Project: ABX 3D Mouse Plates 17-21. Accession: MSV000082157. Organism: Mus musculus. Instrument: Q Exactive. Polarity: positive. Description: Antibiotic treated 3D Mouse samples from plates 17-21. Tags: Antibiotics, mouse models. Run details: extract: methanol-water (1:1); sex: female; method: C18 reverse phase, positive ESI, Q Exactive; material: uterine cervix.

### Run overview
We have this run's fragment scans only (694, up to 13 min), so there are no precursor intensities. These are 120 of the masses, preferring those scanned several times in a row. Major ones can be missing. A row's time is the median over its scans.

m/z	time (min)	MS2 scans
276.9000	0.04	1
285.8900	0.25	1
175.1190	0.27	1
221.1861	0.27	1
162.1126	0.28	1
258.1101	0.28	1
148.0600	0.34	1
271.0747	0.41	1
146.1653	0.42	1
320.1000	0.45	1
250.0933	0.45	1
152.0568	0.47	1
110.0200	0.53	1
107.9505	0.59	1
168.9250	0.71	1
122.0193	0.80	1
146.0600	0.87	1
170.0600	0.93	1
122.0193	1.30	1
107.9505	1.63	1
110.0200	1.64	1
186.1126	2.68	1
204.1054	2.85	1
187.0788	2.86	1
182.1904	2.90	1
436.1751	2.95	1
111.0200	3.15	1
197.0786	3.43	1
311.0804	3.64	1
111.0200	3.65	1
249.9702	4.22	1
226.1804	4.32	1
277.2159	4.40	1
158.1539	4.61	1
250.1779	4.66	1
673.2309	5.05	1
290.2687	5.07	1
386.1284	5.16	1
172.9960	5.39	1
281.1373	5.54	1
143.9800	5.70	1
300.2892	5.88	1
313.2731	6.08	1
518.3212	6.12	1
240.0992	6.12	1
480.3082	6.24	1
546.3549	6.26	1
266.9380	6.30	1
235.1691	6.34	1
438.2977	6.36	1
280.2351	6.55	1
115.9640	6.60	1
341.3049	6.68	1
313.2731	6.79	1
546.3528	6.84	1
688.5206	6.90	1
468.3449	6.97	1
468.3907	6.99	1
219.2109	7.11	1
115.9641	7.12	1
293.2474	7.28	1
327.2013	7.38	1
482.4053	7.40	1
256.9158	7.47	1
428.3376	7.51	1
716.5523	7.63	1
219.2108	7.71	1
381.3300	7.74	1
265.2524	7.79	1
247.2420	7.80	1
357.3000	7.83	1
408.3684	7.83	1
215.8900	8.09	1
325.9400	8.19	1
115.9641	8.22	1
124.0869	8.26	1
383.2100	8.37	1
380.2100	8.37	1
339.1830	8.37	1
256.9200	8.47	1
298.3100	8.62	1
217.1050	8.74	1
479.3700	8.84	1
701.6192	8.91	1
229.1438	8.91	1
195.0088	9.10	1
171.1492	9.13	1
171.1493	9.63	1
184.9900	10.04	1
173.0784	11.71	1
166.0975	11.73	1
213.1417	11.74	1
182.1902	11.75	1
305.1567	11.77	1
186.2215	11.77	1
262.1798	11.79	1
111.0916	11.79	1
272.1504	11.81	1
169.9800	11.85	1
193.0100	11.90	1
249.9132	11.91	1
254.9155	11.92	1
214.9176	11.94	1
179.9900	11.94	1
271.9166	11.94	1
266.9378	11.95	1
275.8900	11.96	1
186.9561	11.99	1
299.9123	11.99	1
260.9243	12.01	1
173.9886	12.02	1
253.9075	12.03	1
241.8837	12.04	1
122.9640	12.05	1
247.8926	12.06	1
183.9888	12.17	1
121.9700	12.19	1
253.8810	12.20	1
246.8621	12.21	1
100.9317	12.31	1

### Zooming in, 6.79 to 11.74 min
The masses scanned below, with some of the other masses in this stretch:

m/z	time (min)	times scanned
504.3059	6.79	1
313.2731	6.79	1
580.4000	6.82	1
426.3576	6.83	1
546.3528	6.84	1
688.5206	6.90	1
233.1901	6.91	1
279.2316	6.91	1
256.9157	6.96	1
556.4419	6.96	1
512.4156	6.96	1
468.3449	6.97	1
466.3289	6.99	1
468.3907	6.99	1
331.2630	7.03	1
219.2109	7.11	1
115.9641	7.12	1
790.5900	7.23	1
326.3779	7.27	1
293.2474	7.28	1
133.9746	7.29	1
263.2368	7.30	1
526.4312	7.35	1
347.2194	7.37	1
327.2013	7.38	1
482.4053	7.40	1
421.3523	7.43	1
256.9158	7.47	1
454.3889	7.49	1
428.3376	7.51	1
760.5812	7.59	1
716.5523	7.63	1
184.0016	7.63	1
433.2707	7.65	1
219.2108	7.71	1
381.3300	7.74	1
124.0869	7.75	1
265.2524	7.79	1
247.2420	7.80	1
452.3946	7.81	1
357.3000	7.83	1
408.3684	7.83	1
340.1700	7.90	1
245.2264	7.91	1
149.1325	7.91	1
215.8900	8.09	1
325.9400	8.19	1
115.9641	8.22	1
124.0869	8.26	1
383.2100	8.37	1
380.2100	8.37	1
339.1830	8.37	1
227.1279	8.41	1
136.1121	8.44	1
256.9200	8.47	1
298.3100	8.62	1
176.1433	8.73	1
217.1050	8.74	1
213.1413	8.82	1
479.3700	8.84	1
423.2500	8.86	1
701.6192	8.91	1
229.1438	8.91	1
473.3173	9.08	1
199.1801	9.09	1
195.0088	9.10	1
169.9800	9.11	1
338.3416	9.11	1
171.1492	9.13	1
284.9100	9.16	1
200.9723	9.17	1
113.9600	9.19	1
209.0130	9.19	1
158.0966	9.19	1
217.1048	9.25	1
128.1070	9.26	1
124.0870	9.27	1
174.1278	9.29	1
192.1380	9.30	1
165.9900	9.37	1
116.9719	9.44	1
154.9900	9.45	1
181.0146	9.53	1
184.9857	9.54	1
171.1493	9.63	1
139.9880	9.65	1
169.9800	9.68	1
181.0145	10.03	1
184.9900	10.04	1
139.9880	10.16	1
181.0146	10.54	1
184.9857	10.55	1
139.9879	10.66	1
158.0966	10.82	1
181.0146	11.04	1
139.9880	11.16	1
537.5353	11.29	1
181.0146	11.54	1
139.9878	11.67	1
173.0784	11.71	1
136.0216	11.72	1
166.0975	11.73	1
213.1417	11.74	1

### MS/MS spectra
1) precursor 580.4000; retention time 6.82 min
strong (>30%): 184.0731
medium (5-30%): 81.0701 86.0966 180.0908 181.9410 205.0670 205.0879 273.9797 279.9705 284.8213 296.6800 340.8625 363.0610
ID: Ion formula C29H59NO8P+; adduct and structure open. Confidence 1.00. Likely class: Glycerophospholipids.
Peak formulas, by exact mass:
184.0731 C5H15NO4P+
86.0966 C5H12N+
81.0701 C6H9+

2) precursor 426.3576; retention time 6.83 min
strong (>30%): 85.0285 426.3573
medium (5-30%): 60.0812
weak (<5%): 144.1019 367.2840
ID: Ion formula C25H48NO4+; adduct and structure open. Confidence 1.00. Likely class: Fatty Acyls.
Peak formulas, by exact mass:
426.3573 C25H48NO4+ (precursor)
85.0285 C4H5O2+
60.0812 C3H10N+

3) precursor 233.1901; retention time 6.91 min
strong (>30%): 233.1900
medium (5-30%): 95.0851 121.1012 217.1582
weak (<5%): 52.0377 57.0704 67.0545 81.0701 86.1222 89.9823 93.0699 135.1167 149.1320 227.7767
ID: Ion formula C16H25O+; adduct and structure open. Confidence 1.00.
Peak formulas, by exact mass:
233.1900 C16H25O+ (precursor)
217.1582 C15H21O+
149.1320 C11H17+
135.1167 C10H15+
121.1012 C9H13+
95.0851 C7H11+
93.0699 C7H9+
81.0701 C6H9+
67.0545 C5H7+
57.0704 C4H9+

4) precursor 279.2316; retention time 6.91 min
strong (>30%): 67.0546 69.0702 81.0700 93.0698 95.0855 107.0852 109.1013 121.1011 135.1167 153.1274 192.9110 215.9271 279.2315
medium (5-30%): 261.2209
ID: Ion formula C18H31O2+; adduct and structure open. Confidence 1.00.
Peak formulas, by exact mass:
279.2315 C18H31O2+ (precursor)
261.2209 C18H29O+
153.1274 C10H17O+
135.1167 C10H15+
121.1011 C9H13+
109.1013 C8H13+
107.0852 C8H11+
95.0855 C7H11+
93.0698 C7H9+
81.0700 C6H9+
69.0702 C5H9+
67.0546 C5H7+

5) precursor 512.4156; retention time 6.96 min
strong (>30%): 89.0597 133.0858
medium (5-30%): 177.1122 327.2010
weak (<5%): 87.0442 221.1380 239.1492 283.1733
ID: Ion C26H58NO8+, likely [M+NH4]+ of C26H54O8; structure open. Confidence 0.96. Likely class: Organooxygen compounds.
Peak formulas, by exact mass:
327.2010 C14H31O8+
239.1492 C10H23O6+
177.1122 C8H17O4+
133.0858 C6H13O3+
89.0597 C4H9O2+

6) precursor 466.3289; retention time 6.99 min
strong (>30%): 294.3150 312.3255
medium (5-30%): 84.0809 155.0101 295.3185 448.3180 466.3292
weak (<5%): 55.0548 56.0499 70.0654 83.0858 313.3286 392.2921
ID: Ion C23H49NO6P+, likely [M+H]+ of C23H48NO6P; structure open. Confidence 0.96. Likely class: Glycerophospholipids.
Chance of each structure for C23H48NO6P [M+H]+:
CCCCCCCCC=CCCCCCCCCNCCOP(=O)(O)OCC(O)CO (in silico) 0.09
something else 0.91
Peak formulas, by exact mass:
466.3292 C23H49NO6P+ (precursor)
448.3180 C23H47NO5P+
392.2921 C20H43NO4P+
312.3255 C20H42NO+
294.3150 C20H40N+
155.0101 C3H8O5P+
84.0809 C5H10N+

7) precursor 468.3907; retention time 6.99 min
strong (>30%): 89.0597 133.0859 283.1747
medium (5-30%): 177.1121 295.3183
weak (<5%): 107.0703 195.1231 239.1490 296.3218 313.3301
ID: Ion C24H54NO7+, likely [M+NH4]+ of C24H50O7; structure open. Confidence 0.90. Likely class: Organooxygen compounds.
Chance of each structure for C24H50O7 [M+NH4]+:
Hexaethylene glycol monododecyl ether, CCCCCCCCCCCCOCCOCCOCCOCCOCCOCCO 0.15
CCCCCCCCCCC(C)OCCOCCOCCOCCOCCOCCO (in silico) 0.05
CCCCCCCC(CCCC)OCCOCCOCCOCCOCCOCCO 0.04
something else 0.76
Peak formulas, by exact mass:
283.1747 C12H27O7+

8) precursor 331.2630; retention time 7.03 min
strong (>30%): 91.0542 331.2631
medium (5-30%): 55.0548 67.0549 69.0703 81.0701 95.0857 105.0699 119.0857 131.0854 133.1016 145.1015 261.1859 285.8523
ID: Ion formula C22H35O2+; adduct and structure open. Confidence 1.00.
Peak formulas, by exact mass:
331.2631 C22H35O2+ (precursor)
261.1859 C17H25O2+
145.1015 C11H13+
133.1016 C10H13+
131.0854 C10H11+
119.0857 C9H11+
105.0699 C8H9+
95.0857 C7H11+
91.0542 C7H7+
81.0701 C6H9+
69.0703 C5H9+
67.0549 C5H7+
55.0548 C4H7+

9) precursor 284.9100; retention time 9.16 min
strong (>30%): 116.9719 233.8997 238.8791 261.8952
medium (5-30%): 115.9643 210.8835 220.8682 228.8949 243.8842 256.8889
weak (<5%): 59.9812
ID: Likely inorganic or metal-containing ion. Confidence 0.80.

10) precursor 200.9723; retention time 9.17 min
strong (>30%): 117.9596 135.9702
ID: Likely inorganic or metal-containing ion. Confidence 0.80.

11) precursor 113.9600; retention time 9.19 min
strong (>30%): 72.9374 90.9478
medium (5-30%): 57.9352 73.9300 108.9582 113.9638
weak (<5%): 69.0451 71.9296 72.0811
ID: Likely inorganic or metal-containing ion. Confidence 0.80.

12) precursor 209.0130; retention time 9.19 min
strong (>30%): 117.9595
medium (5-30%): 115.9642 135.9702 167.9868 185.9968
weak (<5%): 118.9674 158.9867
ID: Likely inorganic or metal-containing ion. Confidence 0.80.

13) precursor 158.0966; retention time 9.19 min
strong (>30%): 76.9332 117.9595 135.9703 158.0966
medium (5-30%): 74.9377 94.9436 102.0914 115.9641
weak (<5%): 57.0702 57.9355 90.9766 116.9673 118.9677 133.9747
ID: Likely inorganic or metal-containing ion. Confidence 0.80.

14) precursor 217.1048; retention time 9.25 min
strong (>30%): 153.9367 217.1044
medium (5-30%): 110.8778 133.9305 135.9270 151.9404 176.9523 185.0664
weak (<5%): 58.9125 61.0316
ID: Likely inorganic or metal-containing ion. Confidence 0.80.

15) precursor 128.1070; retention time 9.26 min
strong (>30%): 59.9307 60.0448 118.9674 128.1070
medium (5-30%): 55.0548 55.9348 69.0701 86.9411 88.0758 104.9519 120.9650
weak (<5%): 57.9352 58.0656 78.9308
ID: Best ion formula, uncertain: C7H14NO+.

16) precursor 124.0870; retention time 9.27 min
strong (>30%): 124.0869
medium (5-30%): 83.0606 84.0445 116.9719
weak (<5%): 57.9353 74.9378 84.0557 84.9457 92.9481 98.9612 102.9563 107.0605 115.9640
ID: Ion formula C6H10N3+; adduct and structure open.

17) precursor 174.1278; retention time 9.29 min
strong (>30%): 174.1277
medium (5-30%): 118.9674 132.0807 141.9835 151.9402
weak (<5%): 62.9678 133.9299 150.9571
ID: Ion formula C12H16N+; adduct and structure open. A better scan would help confirm this.

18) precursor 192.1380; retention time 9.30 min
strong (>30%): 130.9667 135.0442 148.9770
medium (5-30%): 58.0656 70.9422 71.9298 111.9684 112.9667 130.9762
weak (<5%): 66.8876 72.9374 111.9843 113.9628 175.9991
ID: Best ion formula, uncertain: C12H18NO+. This ion alone may not settle the call. Much of the strong signal is not assigned to this ion.

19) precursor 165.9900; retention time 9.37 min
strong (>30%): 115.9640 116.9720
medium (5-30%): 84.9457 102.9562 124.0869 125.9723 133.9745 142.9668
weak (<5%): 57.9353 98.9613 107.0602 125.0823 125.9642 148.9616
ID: Likely inorganic or metal-containing ion. Confidence 0.80.

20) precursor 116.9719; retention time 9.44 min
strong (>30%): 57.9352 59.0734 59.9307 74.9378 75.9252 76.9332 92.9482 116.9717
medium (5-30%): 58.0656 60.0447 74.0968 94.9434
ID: Likely inorganic or metal-containing ion. Confidence 0.80.

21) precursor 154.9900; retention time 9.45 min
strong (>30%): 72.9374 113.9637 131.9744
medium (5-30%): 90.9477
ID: Likely inorganic or metal-containing ion. Confidence 0.80.

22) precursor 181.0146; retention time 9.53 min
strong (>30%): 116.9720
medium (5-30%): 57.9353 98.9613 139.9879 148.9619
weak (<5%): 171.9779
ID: Likely inorganic or metal-containing ion. Confidence 0.80.

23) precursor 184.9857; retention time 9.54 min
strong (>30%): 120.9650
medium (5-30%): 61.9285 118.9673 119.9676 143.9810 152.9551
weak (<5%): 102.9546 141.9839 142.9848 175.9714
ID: Likely inorganic or metal-containing ion. Confidence 0.80.

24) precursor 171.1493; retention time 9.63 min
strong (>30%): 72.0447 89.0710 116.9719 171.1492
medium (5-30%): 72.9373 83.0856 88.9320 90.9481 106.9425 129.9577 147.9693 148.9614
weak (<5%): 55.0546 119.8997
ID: Tentatively 3-Cyclohexyl-1,1-dimethylurea, CN(C)C(=O)NC1CCCCC1 (C9H18N2O, [M+H]+). Confidence 0.58.
Chance of each structure for C9H18N2O [M+H]+:
3-Cyclohexyl-1,1-dimethylurea, CN(C)C(=O)NC1CCCCC1 0.58
something else 0.42
Peak formulas, by exact mass:
171.1492 C9H19N2O+ (precursor)
89.0710 C3H9N2O+
83.0856 C6H11+
72.0447 C3H6NO+
55.0546 C4H7+

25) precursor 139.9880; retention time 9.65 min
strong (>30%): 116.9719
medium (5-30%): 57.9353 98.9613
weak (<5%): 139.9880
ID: Likely inorganic or metal-containing ion. Confidence 0.80.

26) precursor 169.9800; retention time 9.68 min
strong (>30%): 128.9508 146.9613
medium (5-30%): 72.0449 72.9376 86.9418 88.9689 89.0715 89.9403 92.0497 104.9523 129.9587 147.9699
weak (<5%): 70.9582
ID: Likely inorganic or metal-containing ion. Confidence 0.80.

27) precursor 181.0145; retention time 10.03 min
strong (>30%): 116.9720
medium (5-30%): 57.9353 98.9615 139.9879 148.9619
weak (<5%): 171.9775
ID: Likely inorganic or metal-containing ion. Confidence 0.80.

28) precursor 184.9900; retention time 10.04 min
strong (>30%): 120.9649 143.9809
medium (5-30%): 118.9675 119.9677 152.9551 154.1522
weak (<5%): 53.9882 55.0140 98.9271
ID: Likely inorganic or metal-containing ion. Confidence 0.80.

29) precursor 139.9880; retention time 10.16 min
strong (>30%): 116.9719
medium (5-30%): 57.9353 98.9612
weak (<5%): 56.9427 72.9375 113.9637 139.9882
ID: Likely inorganic or metal-containing ion. Confidence 0.80.

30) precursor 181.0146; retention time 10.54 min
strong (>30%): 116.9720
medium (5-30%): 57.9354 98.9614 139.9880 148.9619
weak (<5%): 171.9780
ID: Likely inorganic or metal-containing ion. Confidence 0.80.

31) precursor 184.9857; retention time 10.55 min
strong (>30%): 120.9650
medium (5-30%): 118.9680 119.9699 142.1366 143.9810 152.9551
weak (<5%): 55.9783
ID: Likely inorganic or metal-containing ion. Confidence 0.80.

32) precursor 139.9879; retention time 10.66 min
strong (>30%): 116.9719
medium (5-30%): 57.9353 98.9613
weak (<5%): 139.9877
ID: Likely inorganic or metal-containing ion. Confidence 0.80.

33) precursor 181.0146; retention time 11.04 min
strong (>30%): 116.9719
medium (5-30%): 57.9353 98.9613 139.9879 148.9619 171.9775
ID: Likely inorganic or metal-containing ion. Confidence 0.80.

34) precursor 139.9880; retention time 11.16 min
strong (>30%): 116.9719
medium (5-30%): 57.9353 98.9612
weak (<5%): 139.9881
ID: Likely inorganic or metal-containing ion. Confidence 0.80.

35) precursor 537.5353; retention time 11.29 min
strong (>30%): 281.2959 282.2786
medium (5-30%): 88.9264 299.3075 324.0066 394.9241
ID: [M+H]+ of C34H68N2O2; a weak lead is N-[2-(hexadecanoylamino)ethyl]hexadecanamide, CCCCCCCCCCCCCCCC(=O)NCCNC(=O)CCCCCCCCCCCCCCC or something close to it. Confidence 0.51.
Chance of each structure for C34H68N2O2 [M+H]+:
N-[2-(hexadecanoylamino)ethyl]hexadecanamide, CCCCCCCCCCCCCCCC(=O)NCCNC(=O)CCCCCCCCCCCCCCC 0.48
2-hexyl-N-[2-(2-hexyldecanoylamino)ethyl]decanamide, CCCCCCCCC(CCCCCC)C(=O)NCCNC(=O)C(CCCCCC)CCCCCCCC 0.04
something else 0.48
Peak formulas, by exact mass:
282.2786 C18H36NO+
281.2959 C18H37N2+

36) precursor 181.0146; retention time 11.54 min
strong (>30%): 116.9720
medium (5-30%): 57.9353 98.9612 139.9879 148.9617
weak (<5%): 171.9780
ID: Likely inorganic or metal-containing ion. Confidence 0.80.

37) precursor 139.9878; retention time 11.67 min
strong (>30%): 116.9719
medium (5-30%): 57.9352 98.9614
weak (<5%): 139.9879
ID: Likely inorganic or metal-containing ion. Confidence 0.80.

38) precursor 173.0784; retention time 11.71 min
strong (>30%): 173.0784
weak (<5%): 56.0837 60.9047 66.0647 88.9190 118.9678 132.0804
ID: Likely inorganic or metal-containing ion. A better scan would help confirm this. Confidence 0.78.

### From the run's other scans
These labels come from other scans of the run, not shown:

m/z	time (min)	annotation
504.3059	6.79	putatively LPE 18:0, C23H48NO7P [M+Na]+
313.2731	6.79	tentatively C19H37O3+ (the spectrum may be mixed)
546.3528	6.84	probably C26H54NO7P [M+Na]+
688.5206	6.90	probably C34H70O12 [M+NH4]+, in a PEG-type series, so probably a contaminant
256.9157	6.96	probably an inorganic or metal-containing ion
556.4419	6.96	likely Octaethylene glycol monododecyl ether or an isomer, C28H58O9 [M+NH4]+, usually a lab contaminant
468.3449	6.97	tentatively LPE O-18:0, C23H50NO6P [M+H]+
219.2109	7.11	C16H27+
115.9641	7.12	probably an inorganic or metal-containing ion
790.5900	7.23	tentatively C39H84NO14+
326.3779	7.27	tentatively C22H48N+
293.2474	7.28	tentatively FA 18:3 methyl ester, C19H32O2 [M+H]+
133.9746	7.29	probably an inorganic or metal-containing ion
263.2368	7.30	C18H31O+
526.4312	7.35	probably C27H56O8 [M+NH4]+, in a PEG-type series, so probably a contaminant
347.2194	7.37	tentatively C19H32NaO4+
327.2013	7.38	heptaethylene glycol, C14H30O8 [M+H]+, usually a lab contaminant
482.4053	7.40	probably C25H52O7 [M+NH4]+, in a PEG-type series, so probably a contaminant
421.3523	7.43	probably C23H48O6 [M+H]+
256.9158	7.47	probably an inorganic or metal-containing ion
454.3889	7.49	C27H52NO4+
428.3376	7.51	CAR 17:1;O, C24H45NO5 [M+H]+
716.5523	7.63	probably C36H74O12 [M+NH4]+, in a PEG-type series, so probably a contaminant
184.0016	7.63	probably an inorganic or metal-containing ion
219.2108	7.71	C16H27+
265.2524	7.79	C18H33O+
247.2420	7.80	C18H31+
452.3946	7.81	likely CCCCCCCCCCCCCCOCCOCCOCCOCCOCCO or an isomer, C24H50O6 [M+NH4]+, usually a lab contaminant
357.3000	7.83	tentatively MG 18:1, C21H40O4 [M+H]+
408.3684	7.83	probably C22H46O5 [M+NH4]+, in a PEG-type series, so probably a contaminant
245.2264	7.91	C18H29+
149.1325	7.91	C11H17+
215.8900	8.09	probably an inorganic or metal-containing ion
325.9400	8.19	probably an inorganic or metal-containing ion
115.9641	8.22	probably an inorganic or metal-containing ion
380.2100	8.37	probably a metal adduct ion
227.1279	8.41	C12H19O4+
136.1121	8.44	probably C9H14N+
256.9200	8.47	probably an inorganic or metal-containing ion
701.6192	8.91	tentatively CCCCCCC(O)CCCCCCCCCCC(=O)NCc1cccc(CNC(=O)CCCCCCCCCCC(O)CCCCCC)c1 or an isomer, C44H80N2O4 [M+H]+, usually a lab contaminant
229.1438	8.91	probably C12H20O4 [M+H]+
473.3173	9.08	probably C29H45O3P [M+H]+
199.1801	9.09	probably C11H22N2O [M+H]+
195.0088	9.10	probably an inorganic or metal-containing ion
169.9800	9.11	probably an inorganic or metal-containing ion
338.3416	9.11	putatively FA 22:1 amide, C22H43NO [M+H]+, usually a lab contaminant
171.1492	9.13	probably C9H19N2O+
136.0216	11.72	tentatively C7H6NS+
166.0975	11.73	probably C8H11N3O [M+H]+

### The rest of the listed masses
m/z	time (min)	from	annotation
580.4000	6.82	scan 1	C29H59NO8P+
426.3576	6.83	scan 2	C25H48NO4+
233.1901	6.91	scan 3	C16H25O+
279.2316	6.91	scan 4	C18H31O2+
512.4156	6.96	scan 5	probably C26H54O8 [M+NH4]+, in a PEG-type series, so probably a contaminant
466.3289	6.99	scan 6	probably C23H48NO6P [M+H]+
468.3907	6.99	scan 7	probably C24H50O7 [M+NH4]+, in a PEG-type series, so probably a contaminant
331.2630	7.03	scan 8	C22H35O2+
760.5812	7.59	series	probably a PEG-type polymer or detergent, one of a series with steps of C2H4O
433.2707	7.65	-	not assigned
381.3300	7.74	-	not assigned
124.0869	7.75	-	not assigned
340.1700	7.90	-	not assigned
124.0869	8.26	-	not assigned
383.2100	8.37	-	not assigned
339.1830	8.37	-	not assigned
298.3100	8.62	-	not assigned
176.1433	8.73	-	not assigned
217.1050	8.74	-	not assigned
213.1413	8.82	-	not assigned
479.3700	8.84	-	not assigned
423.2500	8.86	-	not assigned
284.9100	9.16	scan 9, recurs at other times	probably an inorganic or metal-containing ion (perhaps background, or a peak's tail)
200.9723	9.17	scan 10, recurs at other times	probably an inorganic or metal-containing ion (perhaps background, or a peak's tail)
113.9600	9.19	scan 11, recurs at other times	probably an inorganic or metal-containing ion (perhaps background, or a peak's tail)
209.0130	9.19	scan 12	probably an inorganic or metal-containing ion
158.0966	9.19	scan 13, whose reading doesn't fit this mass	not assigned
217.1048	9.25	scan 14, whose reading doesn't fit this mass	not assigned
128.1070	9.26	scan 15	tentatively C7H14NO+
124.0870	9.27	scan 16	probably C6H10N3+
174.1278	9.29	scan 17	probably C12H16N+
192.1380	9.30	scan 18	tentatively C12H18NO+ (the spectrum may be mixed)
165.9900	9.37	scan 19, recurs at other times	probably an inorganic or metal-containing ion (perhaps background, or a peak's tail)
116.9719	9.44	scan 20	probably an inorganic or metal-containing ion
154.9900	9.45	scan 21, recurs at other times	probably an inorganic or metal-containing ion (perhaps background, or a peak's tail)
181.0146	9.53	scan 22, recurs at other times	probably an inorganic or metal-containing ion (perhaps background, or a peak's tail)
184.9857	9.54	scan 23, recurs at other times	probably an inorganic or metal-containing ion (perhaps background, or a peak's tail)
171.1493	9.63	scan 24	tentatively 3-Cyclohexyl-1,1-dimethylurea, C9H18N2O [M+H]+
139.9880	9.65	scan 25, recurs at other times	probably an inorganic or metal-containing ion (perhaps background, or a peak's tail)
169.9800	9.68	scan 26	probably an inorganic or metal-containing ion
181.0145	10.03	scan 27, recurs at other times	probably an inorganic or metal-containing ion (perhaps background, or a peak's tail)
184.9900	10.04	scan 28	probably an inorganic or metal-containing ion
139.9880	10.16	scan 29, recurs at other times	probably an inorganic or metal-containing ion (perhaps background, or a peak's tail)
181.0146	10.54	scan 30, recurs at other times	probably an inorganic or metal-containing ion (perhaps background, or a peak's tail)
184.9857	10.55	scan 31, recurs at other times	probably an inorganic or metal-containing ion (perhaps background, or a peak's tail)
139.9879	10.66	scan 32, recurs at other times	probably an inorganic or metal-containing ion (perhaps background, or a peak's tail)
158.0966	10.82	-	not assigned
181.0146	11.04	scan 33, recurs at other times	probably an inorganic or metal-containing ion (perhaps background, or a peak's tail)
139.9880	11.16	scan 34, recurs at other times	probably an inorganic or metal-containing ion (perhaps background, or a peak's tail)
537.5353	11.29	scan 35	tentatively N-[2-(hexadecanoylamino)ethyl]hexadecanamide or an isomer, C34H68N2O2 [M+H]+, usually a lab contaminant
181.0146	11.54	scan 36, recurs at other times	probably an inorganic or metal-containing ion (perhaps background, or a peak's tail)
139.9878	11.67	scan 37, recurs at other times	probably an inorganic or metal-containing ion (perhaps background, or a peak's tail)
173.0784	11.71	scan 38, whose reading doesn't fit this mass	not assigned
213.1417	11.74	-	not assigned